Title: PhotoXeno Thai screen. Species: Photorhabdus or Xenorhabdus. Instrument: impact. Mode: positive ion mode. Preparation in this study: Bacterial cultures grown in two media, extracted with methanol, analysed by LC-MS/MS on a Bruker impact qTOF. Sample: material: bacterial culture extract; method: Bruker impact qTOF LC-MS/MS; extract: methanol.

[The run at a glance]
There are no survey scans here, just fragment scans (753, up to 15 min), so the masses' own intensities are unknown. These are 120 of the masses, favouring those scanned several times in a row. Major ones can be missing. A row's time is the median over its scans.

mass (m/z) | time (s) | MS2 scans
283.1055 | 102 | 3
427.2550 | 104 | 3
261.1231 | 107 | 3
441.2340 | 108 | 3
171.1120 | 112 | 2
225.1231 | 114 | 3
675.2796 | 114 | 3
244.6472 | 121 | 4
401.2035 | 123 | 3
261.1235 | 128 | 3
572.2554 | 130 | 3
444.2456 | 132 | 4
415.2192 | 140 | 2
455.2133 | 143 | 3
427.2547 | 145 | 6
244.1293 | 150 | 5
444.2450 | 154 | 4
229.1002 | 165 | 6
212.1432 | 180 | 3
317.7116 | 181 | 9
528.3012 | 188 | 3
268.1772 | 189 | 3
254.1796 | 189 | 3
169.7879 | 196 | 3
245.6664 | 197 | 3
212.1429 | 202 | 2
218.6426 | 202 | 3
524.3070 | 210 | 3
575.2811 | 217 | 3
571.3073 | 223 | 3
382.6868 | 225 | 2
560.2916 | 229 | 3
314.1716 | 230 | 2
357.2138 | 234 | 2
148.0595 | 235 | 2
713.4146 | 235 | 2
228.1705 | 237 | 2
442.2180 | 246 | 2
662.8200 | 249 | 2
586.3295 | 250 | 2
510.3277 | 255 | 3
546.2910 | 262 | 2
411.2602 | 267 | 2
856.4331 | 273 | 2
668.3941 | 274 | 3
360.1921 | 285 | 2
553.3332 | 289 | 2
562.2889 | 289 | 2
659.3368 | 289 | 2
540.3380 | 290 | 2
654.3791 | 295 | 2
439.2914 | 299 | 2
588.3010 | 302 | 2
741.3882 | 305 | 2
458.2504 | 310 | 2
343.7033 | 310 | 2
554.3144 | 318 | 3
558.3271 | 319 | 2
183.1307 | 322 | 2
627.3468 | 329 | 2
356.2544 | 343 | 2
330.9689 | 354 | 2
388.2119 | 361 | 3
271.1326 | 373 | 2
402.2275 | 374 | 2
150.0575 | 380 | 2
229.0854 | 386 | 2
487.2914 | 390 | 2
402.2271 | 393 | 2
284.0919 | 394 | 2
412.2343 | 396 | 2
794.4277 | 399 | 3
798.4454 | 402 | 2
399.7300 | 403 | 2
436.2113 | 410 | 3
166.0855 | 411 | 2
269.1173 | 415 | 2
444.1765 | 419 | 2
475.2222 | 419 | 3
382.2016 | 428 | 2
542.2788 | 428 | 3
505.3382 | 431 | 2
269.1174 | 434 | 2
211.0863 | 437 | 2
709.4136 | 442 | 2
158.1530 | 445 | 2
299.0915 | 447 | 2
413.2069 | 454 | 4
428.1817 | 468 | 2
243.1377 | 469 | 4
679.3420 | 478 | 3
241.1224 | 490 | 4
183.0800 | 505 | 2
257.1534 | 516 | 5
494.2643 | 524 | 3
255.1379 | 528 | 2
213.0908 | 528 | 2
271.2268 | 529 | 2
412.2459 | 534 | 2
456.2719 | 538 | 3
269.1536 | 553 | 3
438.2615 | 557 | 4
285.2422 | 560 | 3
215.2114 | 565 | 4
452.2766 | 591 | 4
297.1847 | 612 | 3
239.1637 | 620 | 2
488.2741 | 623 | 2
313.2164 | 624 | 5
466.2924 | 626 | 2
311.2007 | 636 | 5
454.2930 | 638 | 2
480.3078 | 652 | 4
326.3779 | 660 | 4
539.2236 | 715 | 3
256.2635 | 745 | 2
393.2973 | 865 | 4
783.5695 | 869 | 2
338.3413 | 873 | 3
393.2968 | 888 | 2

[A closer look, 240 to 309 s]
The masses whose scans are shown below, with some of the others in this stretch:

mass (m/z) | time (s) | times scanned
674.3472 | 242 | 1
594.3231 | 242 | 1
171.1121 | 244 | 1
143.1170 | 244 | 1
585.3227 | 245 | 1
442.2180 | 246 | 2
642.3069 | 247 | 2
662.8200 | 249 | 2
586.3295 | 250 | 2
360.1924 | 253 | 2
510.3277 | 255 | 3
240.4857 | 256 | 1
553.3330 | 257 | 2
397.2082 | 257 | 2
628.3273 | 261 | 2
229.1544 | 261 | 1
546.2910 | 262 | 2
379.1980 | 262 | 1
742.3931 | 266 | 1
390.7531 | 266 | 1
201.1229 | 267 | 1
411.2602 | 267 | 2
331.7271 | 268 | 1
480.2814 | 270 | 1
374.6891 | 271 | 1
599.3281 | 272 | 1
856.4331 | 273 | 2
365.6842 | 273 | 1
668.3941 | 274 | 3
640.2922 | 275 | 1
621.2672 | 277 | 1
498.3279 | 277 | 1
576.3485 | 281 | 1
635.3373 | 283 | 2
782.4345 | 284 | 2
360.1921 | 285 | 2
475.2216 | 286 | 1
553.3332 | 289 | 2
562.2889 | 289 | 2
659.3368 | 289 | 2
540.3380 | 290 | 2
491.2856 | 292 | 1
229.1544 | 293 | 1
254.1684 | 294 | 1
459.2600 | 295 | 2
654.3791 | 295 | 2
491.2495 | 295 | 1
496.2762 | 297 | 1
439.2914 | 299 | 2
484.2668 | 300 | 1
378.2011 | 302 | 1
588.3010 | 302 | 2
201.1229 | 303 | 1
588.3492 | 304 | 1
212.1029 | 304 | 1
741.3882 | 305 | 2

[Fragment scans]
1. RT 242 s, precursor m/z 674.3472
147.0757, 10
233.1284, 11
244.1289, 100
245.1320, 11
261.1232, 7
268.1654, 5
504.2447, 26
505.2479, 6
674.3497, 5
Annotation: Tentatively CC(N)C(=O)NC(C(=O)N1CCCC1C(=O)NC(Cc1ccc(O)cc1)C(=O)N1CCCC1C(=O)NC(CCC(N)=O)C(=O)O)C(C)C or a related isomer (C32H47N7O9, [M+H]+).
Peaks:
147.0757 C5H11N2O3+
674.3497 C32H48N7O9+ precursor

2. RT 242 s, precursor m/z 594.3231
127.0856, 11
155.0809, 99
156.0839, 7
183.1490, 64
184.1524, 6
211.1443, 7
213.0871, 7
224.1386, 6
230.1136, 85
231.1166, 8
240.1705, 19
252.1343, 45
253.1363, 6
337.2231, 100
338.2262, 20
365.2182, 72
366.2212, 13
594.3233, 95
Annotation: Tentatively CCC(C)C(NC(=O)C1CCCN1C(=O)CNC(=O)C1CCCN1)C(=O)N1CCCC1C(=O)NC(CC(N)=O)C(=O)O or a related isomer (C27H43N7O8, [M+H]+).
Peaks:
127.0856 C6H11N2O+
155.0809 C7H11N2O2+
183.1490 C10H19N2O+
211.1443 C11H19N2O2+
224.1386 C11H18N3O2+
594.3233 C27H44N7O8+ precursor

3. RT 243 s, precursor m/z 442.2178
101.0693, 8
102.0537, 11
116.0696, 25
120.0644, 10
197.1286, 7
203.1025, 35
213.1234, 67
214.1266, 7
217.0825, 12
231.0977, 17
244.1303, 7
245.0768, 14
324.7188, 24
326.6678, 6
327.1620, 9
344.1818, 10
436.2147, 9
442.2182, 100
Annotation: Low-mass fragments fit 120.0644 C4H10NO3+, 116.0696 C5H10NO2+, 102.0537 C4H8NO2+, 101.0693 C4H9N2O+. No confident formula. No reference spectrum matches.

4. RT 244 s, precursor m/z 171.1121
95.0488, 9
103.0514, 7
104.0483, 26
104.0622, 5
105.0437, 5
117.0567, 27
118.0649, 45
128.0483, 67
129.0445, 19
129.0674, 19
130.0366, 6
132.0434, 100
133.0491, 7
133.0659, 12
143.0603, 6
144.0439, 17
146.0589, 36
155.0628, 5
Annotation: Best ion formula, uncertain: C8H15N2O2+. Some main peaks are unassigned, so the spectrum may be mixed.

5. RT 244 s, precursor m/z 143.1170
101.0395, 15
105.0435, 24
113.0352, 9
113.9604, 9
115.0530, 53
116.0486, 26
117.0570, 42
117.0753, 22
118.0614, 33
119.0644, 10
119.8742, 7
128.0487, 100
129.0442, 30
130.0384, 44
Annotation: Best ion formula, uncertain: C7H15N2O+. Some main peaks are unassigned, so the spectrum may be mixed.

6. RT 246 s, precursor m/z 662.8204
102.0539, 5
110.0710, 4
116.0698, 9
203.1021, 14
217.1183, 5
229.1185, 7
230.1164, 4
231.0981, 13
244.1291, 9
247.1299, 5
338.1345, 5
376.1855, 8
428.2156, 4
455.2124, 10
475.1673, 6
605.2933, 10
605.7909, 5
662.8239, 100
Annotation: Low-mass fragments fit 116.0698 C5H10NO2+, 102.0539 C4H8NO2+. No confident formula. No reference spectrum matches.

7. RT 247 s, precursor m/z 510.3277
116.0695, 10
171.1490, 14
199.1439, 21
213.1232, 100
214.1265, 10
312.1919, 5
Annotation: [M+H]+ of C25H43N5O6; probably CC(C)C(N)C(=O)NC(C(=O)NC(C(=O)N1CCCC1C(=O)N1CCCC1C(=O)O)C(C)C)C(C)C or a near isomer.
Peaks:
116.0695 C5H10NO2+
171.1490 C9H19N2O+
199.1439 C10H19N2O2+
213.1232 C10H17N2O3+
312.1919 C15H26N3O4+

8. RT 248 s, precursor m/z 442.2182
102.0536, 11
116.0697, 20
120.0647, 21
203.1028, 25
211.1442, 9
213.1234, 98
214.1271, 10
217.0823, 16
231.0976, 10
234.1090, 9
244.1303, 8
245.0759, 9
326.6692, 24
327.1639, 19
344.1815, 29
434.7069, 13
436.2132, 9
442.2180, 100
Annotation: Low-mass fragments fit 116.0697 C5H10NO2+, 102.0536 C4H8NO2+. No confident formula. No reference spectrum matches.

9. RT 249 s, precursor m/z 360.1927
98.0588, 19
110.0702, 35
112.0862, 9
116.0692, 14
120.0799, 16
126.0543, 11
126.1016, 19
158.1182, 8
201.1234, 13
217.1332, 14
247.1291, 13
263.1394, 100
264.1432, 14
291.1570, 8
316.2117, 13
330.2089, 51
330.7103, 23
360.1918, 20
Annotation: Tentatively Pro-Phe-Pro, O=C(NC(Cc1ccccc1)C(=O)N1CCCC1C(=O)O)C1CCCN1 or a related isomer (C19H25N3O4, [M+H]+). This scan alone may not settle the call.
Candidates for C19H25N3O4 [M+H]+, with the chance of each:
Pro-Phe-Pro, O=C(NC(Cc1ccccc1)C(=O)N1CCCC1C(=O)O)C1CCCN1: 0.36
none of these: 0.64
Peaks:
98.0588 C5H8NO+
110.0702 C5H8N3+
112.0862 C5H10N3+
116.0692 C5H10NO2+
126.0543 C6H8NO2+
126.1016 C6H12N3+
158.1182 C8H16NO2+
201.1234 C9H17N2O3+
217.1332 C13H17N2O+
247.1291 C15H19O3+
263.1394 C14H19N2O3+ loss of C5H7NO
291.1570 C17H23O4+ loss of C2H3N3
360.1918 C19H26N3O4+ precursor

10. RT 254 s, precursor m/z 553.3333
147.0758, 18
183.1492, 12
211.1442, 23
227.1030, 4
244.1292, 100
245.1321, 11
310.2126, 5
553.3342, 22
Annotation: Tentatively CC(C)CC(N)C(=O)N1CCCC1C(=O)NC(C(=O)N1CCCC1C(=O)NC(CCC(N)=O)C(=O)O)C(C)C or a related isomer (C26H44N6O7, [M+H]+).
Peaks:
147.0758 C5H11N2O3+
183.1492 C10H19N2O+
211.1442 C11H19N2O2+
553.3342 C26H45N6O7+ precursor

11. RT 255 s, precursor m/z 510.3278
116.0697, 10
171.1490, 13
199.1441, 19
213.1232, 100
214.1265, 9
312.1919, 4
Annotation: [M+H]+ of C25H43N5O6; probably CC(C)C(N)C(=O)NC(C(=O)NC(C(=O)N1CCCC1C(=O)N1CCCC1C(=O)O)C(C)C)C(C)C or a near isomer.
Peaks:
116.0697 C5H10NO2+
171.1490 C9H19N2O+
199.1441 C10H19N2O2+
213.1232 C10H17N2O3+
312.1919 C15H26N3O4+

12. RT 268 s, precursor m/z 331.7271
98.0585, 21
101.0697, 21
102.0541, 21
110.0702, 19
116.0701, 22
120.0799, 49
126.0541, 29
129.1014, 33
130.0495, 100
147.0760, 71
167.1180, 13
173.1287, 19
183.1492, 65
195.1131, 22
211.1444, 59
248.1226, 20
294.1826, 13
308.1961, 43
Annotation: Low-mass fragments fit 116.0701 C5H10NO2+, 102.0541 C4H8NO2+, 101.0697 C4H9N2O+. No confident formula. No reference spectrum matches.

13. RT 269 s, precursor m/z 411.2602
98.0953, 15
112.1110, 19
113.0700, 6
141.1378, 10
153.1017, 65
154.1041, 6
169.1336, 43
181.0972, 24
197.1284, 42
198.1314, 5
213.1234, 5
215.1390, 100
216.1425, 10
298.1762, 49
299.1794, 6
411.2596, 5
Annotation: C20H35N4O5+; most likely C20H34N4O5 as [M+H]+. No structure assigned.
Peaks:
98.0953 C6H12N+
112.1110 C7H14N+
113.0700 C5H9N2O+
141.1378 C8H17N2+
153.1017 C8H13N2O+
169.1336 C9H17N2O+
181.0972 C9H13N2O2+
197.1284 C10H17N2O2+
213.1234 C10H17N2O3+
215.1390 C10H19N2O3+
411.2596 C20H35N4O5+ precursor

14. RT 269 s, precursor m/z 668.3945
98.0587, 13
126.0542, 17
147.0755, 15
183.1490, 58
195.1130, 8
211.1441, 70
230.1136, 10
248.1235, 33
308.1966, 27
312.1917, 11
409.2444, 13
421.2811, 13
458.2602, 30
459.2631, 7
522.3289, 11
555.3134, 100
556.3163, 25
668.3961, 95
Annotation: Tentatively CCC(C)C(N)C(=O)N1CCCC1C(=O)N1CCCC1C(=O)NC(CC(C)C)C(=O)NC(C(=O)NC(CCC(N)=O)C(=O)O)C(C)O or a related isomer (C31H53N7O9, [M+H]+).
Candidates for C31H53N7O9 [M+H]+, with the chance of each:
CCC(C)C(N)C(=O)N1CCCC1C(=O)N1CCCC1C(=O)NC(CC(C)C)C(=O)NC(C(=O)NC(CCC(N)=O)C(=O)O)C(C)O: 0.37
CCC(C)C(N)C(=O)N1CCCC1C(=O)N1CCCC1C(=O)NC(C(=O)NC(C(=O)NC(CCC(N)=O)C(=O)O)C(C)O)C(C)CC (in silico): 0.03
none of these: 0.60
Peaks:
98.0587 C5H8NO+
126.0542 C6H8NO2+
147.0755 C5H11N2O3+
183.1490 C10H19N2O+
195.1130 C10H15N2O2+
211.1441 C11H19N2O2+
522.3289 C26H44N5O6+
668.3961 C31H54N7O9+ precursor

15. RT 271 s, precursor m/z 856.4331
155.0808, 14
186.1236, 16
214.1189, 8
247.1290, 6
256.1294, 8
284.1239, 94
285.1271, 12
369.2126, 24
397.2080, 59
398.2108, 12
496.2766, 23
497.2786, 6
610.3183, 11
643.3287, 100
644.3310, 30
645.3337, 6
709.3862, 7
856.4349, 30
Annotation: C37H62N9O14+; most likely C37H61N9O14 as [M+H]+. No structure assigned.
Candidates for C37H61N9O14 [M+H]+, with the chance of each:
CCC(C)C(NC(=O)C(CCC(=O)O)NC(=O)CNC(=O)C1CCCN1C(=O)C(NC(=O)C(N)CC(N)=O)C(C)C)C(=O)NC(C(=O)NC(CCC(=O)O)C(=O)O)C(C)C (in silico): 0.07
CC(C)CC(NC(=O)C(CCC(=O)O)NC(=O)CNC(=O)C1CCCN1C(=O)C(NC(=O)C(N)CC(N)=O)C(C)C)C(=O)NC(C(=O)NC(CCC(=O)O)C(=O)O)C(C)C (in silico): 0.04
none of these: 0.89
Peaks:
155.0808 C7H11N2O2+
186.1236 C8H16N3O2+
856.4349 C37H62N9O14+ precursor

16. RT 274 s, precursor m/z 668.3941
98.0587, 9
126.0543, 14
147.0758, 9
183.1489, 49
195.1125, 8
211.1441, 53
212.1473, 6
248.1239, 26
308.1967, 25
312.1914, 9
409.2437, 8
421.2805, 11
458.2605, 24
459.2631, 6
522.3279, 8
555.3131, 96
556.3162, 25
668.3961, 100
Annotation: Tentatively CCC(C)C(N)C(=O)N1CCCC1C(=O)N1CCCC1C(=O)NC(CC(C)C)C(=O)NC(C(=O)NC(CCC(N)=O)C(=O)O)C(C)O or a related isomer (C31H53N7O9, [M+H]+). Likely class: Polypeptides.
Candidates for C31H53N7O9 [M+H]+, with the chance of each:
CCC(C)C(N)C(=O)N1CCCC1C(=O)N1CCCC1C(=O)NC(CC(C)C)C(=O)NC(C(=O)NC(CCC(N)=O)C(=O)O)C(C)O: 0.24
none of these: 0.76
Peaks:
98.0587 C5H8NO+
126.0543 C6H8NO2+
147.0758 C5H11N2O3+
183.1489 C10H19N2O+
195.1125 C10H15N2O2+
211.1441 C11H19N2O2+
522.3279 C26H44N5O6+
668.3961 C31H54N7O9+ precursor

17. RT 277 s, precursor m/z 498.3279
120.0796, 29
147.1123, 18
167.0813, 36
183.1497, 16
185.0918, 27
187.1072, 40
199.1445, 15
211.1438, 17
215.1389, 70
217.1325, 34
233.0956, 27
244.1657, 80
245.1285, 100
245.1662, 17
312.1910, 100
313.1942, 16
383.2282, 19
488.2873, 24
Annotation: No confident formula. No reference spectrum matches.

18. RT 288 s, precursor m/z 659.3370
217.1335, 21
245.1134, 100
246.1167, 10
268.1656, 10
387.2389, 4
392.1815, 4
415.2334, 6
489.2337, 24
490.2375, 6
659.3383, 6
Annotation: [M+H]+ of C32H46N6O9; probably CC(NC(=O)C(N)C(C)C)C(=O)N1CCCC1C(=O)NC(Cc1ccccc1)C(=O)N1CCCC1C(=O)NC(CCC(=O)O)C(=O)O or a near isomer. Likely class: Carboxylic acids and derivatives.
Peaks:
217.1335 C13H17N2O+
659.3383 C32H47N6O9+ precursor

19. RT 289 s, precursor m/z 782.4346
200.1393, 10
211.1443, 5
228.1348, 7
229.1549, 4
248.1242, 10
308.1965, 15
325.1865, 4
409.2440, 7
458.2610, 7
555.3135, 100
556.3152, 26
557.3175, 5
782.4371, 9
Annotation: Tentatively CCC(C)C(NC(=O)C(N)CC(N)=O)C(=O)N1CCCC1C(=O)N1CCCC1C(=O)NC(CC(C)C)C(=O)NC(C(=O)NC(CCC(N)=O)C(=O)O)C(C)O or a related isomer (C35H59N9O11, [M+H]+).
Candidates for C35H59N9O11 [M+H]+, with the chance of each:
CCC(C)C(NC(=O)C(N)CC(N)=O)C(=O)N1CCCC1C(=O)N1CCCC1C(=O)NC(CC(C)C)C(=O)NC(C(=O)NC(CCC(N)=O)C(=O)O)C(C)O: 0.26
none of these: 0.74
Peaks:
200.1393 C9H18N3O2+
211.1443 C11H19N2O2+
782.4371 C35H60N9O11+ precursor

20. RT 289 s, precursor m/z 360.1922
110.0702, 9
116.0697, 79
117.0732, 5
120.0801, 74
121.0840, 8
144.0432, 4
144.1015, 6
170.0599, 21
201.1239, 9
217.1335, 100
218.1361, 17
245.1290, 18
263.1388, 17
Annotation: Tentatively Pro-Phe-Pro, O=C(NC(Cc1ccccc1)C(=O)N1CCCC1C(=O)O)C1CCCN1 or a related isomer (C19H25N3O4, [M+H]+). Likely class: Polypeptides.
Peaks:
110.0702 C5H8N3+
116.0697 C5H10NO2+
144.0432 C9H6NO+
144.1015 C7H14NO2+
170.0599 C11H8NO+
217.1335 C13H17N2O+
245.1290 C14H17N2O2+
263.1388 C14H19N2O3+ loss of C5H7NO

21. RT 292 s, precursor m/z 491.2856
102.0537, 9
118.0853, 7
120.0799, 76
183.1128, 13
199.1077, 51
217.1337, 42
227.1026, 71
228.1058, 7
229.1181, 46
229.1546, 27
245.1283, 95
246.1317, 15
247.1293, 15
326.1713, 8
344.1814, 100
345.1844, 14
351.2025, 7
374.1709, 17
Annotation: Tentatively tyrosyl-l-valyl-l-prolyl-l-leucine, CC(C)CC(NC(=O)C1CCCN1C(=O)C(NC(=O)C(N)Cc1ccc(O)cc1)C(C)C)C(=O)O or a related isomer (C25H38N4O6, [M+H]+). This scan alone may not settle the call.
Candidates for C25H38N4O6 [M+H]+, with the chance of each:
tyrosyl-l-valyl-l-prolyl-l-leucine, CC(C)CC(NC(=O)C1CCCN1C(=O)C(NC(=O)C(N)Cc1ccc(O)cc1)C(C)C)C(=O)O: 0.33
CCC(C)C(NC(=O)C1CCCN1C(=O)C(NC(=O)C(N)Cc1ccc(O)cc1)C(C)C)C(=O)O (in silico): 0.06
none of these: 0.61
Peaks:
102.0537 C4H8NO2+
118.0853 C5H12NO2+
183.1128 C9H15N2O2+
199.1077 C9H15N2O3+
217.1337 C13H17N2O+
227.1026 C10H15N2O4+
229.1181 C10H17N2O4+
229.1546 C11H21N2O3+
374.1709 C19H24N3O5+

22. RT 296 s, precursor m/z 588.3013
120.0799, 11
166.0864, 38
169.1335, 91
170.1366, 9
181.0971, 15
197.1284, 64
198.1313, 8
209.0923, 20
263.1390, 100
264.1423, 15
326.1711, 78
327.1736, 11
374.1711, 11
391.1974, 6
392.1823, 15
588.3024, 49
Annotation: [M+H]+ of C29H41N5O8; probably CC(C)C(NC(=O)C1CCCN1)C(=O)NC(CCC(=O)O)C(=O)N1CCCC1C(=O)NC(Cc1ccccc1)C(=O)O or a near isomer.
Peaks:
166.0864 C9H12NO2+
169.1335 C9H17N2O+
181.0971 C9H13N2O2+
197.1284 C10H17N2O2+
209.0923 C10H13N2O3+
374.1711 C19H24N3O5+
588.3024 C29H42N5O8+ precursor

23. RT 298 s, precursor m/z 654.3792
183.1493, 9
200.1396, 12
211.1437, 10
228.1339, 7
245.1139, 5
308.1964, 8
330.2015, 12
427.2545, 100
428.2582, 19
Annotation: Tentatively CCC(C)C(NC(=O)C(N)CC(N)=O)C(=O)N1CCCC1C(=O)N1CCCC1C(=O)NC(CC(C)C)C(=O)NC(C(=O)O)C(C)O or a related isomer (C30H51N7O9, [M+H]+).
Candidates for C30H51N7O9 [M+H]+, with the chance of each:
CCC(C)C(NC(=O)C(N)CC(N)=O)C(=O)N1CCCC1C(=O)N1CCCC1C(=O)NC(CC(C)C)C(=O)NC(C(=O)O)C(C)O: 0.37
CC(C)CC(NC(=O)C1CCCN1C(=O)C1CCCN1C(=O)C(CC(C)C)NC(=O)C(N)CC(N)=O)C(=O)NC(C(=O)O)C(C)O: 0.06
none of these: 0.57
Peaks:
183.1493 C10H19N2O+
211.1437 C11H19N2O2+
228.1339 C10H18N3O3+

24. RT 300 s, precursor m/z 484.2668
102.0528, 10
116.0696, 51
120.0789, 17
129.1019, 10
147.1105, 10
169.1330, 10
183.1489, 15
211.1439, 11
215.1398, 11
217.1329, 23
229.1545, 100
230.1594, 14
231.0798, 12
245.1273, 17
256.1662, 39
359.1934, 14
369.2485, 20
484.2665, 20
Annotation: Low-mass fragments fit 147.1105 C6H15N2O2+, 116.0696 C5H10NO2+, 102.0528 C4H8NO2+. No confident formula. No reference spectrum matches.

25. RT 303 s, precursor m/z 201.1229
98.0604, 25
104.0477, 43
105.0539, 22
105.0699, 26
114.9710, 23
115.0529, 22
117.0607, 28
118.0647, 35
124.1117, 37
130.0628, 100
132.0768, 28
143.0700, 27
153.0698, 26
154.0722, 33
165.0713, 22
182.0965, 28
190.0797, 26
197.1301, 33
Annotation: Formula candidates: C9H17N2O3+, score 0.10. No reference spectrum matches.

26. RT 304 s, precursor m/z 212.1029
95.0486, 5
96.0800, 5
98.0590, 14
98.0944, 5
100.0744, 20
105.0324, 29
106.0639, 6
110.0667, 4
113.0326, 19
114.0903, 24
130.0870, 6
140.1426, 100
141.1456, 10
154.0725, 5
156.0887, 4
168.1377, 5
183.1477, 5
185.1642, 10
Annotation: Low-mass fragments fit 113.0326 C4H5N2O2+, 98.0944 C6H12N+. No confident formula. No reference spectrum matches.

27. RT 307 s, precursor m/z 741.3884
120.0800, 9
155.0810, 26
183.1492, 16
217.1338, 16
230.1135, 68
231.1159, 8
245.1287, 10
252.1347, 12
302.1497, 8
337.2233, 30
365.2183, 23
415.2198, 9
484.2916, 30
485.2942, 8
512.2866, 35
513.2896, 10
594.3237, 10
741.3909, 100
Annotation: C36H53N8O9+; most likely C36H52N8O9 as [M+H]+. No structure assigned.
Candidates for C36H52N8O9 [M+H]+, with the chance of each:
CCC(C)C(NC(=O)C1CCCN1C(=O)CNC(=O)C1CCCN1C(=O)C(N)Cc1ccccc1)C(=O)N1CCCC1C(=O)NC(CC(N)=O)C(=O)O: 0.48
none of these: 0.52
Peaks:
155.0810 C7H11N2O2+
183.1492 C10H19N2O+
217.1338 C13H17N2O+
741.3909 C36H53N8O9+ precursor

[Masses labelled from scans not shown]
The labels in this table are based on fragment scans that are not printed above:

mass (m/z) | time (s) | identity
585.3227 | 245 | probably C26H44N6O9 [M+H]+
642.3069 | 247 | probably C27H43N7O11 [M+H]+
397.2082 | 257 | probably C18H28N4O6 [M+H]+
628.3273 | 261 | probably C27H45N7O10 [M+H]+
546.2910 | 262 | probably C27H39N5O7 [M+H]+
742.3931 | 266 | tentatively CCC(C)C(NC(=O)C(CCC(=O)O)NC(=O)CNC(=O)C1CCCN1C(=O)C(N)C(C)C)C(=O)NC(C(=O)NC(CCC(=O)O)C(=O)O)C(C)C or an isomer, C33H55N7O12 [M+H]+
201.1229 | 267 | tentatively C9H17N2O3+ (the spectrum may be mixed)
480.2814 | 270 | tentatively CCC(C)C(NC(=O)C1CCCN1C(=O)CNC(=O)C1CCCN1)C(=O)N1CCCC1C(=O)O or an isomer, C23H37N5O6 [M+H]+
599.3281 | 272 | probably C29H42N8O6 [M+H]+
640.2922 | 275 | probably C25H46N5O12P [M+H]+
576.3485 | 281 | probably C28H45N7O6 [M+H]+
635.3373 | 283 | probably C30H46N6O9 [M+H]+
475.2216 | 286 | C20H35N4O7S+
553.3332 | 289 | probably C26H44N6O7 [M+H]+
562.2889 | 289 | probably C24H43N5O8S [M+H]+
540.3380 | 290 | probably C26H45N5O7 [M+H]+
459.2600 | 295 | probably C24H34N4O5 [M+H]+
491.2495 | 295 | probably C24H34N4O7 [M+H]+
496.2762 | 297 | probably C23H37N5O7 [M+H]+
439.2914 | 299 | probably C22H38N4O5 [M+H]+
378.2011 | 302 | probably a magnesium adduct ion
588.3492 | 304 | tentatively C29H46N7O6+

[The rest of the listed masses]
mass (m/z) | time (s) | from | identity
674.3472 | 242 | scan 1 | tentatively CC(N)C(=O)NC(C(=O)N1CCCC1C(=O)NC(Cc1ccc(O)cc1)C(=O)N1CCCC1C(=O)NC(CCC(N)=O)C(=O)O)C(C)C or an isomer, C32H47N7O9 [M+H]+
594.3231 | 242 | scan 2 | tentatively CCC(C)C(NC(=O)C1CCCN1C(=O)CNC(=O)C1CCCN1)C(=O)N1CCCC1C(=O)NC(CC(N)=O)C(=O)O or an isomer, C27H43N7O8 [M+H]+
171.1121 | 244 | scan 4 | tentatively C8H15N2O2+ (the spectrum may be mixed)
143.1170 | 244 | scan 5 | tentatively C7H15N2O+ (the spectrum may be mixed)
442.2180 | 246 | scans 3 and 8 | unknown
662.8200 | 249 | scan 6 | unknown
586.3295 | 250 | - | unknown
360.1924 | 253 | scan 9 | tentatively Pro-Phe-Pro or an isomer, C19H25N3O4 [M+H]+
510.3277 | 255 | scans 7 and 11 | likely CC(C)C(N)C(=O)NC(C(=O)NC(C(=O)N1CCCC1C(=O)N1CCCC1C(=O)O)C(C)C)C(C)C or an isomer, C25H43N5O6 [M+H]+
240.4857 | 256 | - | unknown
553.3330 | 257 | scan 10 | tentatively CC(C)CC(N)C(=O)N1CCCC1C(=O)NC(C(=O)N1CCCC1C(=O)NC(CCC(N)=O)C(=O)O)C(C)C or an isomer, C26H44N6O7 [M+H]+
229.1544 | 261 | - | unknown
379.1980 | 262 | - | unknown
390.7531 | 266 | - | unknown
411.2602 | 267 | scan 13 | probably C20H34N4O5 [M+H]+
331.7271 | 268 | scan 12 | unknown
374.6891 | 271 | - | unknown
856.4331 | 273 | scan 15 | probably C37H61N9O14 [M+H]+
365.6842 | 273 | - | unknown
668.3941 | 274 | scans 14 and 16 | tentatively CCC(C)C(N)C(=O)N1CCCC1C(=O)N1CCCC1C(=O)NC(CC(C)C)C(=O)NC(C(=O)NC(CCC(N)=O)C(=O)O)C(C)O or an isomer, C31H53N7O9 [M+H]+
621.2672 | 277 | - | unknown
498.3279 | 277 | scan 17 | unknown
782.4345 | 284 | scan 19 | tentatively CCC(C)C(NC(=O)C(N)CC(N)=O)C(=O)N1CCCC1C(=O)N1CCCC1C(=O)NC(CC(C)C)C(=O)NC(C(=O)NC(CCC(N)=O)C(=O)O)C(C)O or an isomer, C35H59N9O11 [M+H]+
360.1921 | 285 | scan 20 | tentatively Pro-Phe-Pro or an isomer, C19H25N3O4 [M+H]+
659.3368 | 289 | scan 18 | likely CC(NC(=O)C(N)C(C)C)C(=O)N1CCCC1C(=O)NC(Cc1ccccc1)C(=O)N1CCCC1C(=O)NC(CCC(=O)O)C(=O)O or an isomer, C32H46N6O9 [M+H]+
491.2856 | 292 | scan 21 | tentatively tyrosyl-l-valyl-l-prolyl-l-leucine or an isomer, C25H38N4O6 [M+H]+
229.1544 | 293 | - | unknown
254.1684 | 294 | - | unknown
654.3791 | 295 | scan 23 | tentatively CCC(C)C(NC(=O)C(N)CC(N)=O)C(=O)N1CCCC1C(=O)N1CCCC1C(=O)NC(CC(C)C)C(=O)NC(C(=O)O)C(C)O or an isomer, C30H51N7O9 [M+H]+
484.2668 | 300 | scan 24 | unknown
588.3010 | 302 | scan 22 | likely CC(C)C(NC(=O)C1CCCN1)C(=O)NC(CCC(=O)O)C(=O)N1CCCC1C(=O)NC(Cc1ccccc1)C(=O)O or an isomer, C29H41N5O8 [M+H]+
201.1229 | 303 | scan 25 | unknown
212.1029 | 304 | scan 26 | unknown
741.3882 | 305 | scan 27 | probably C36H52N8O9 [M+H]+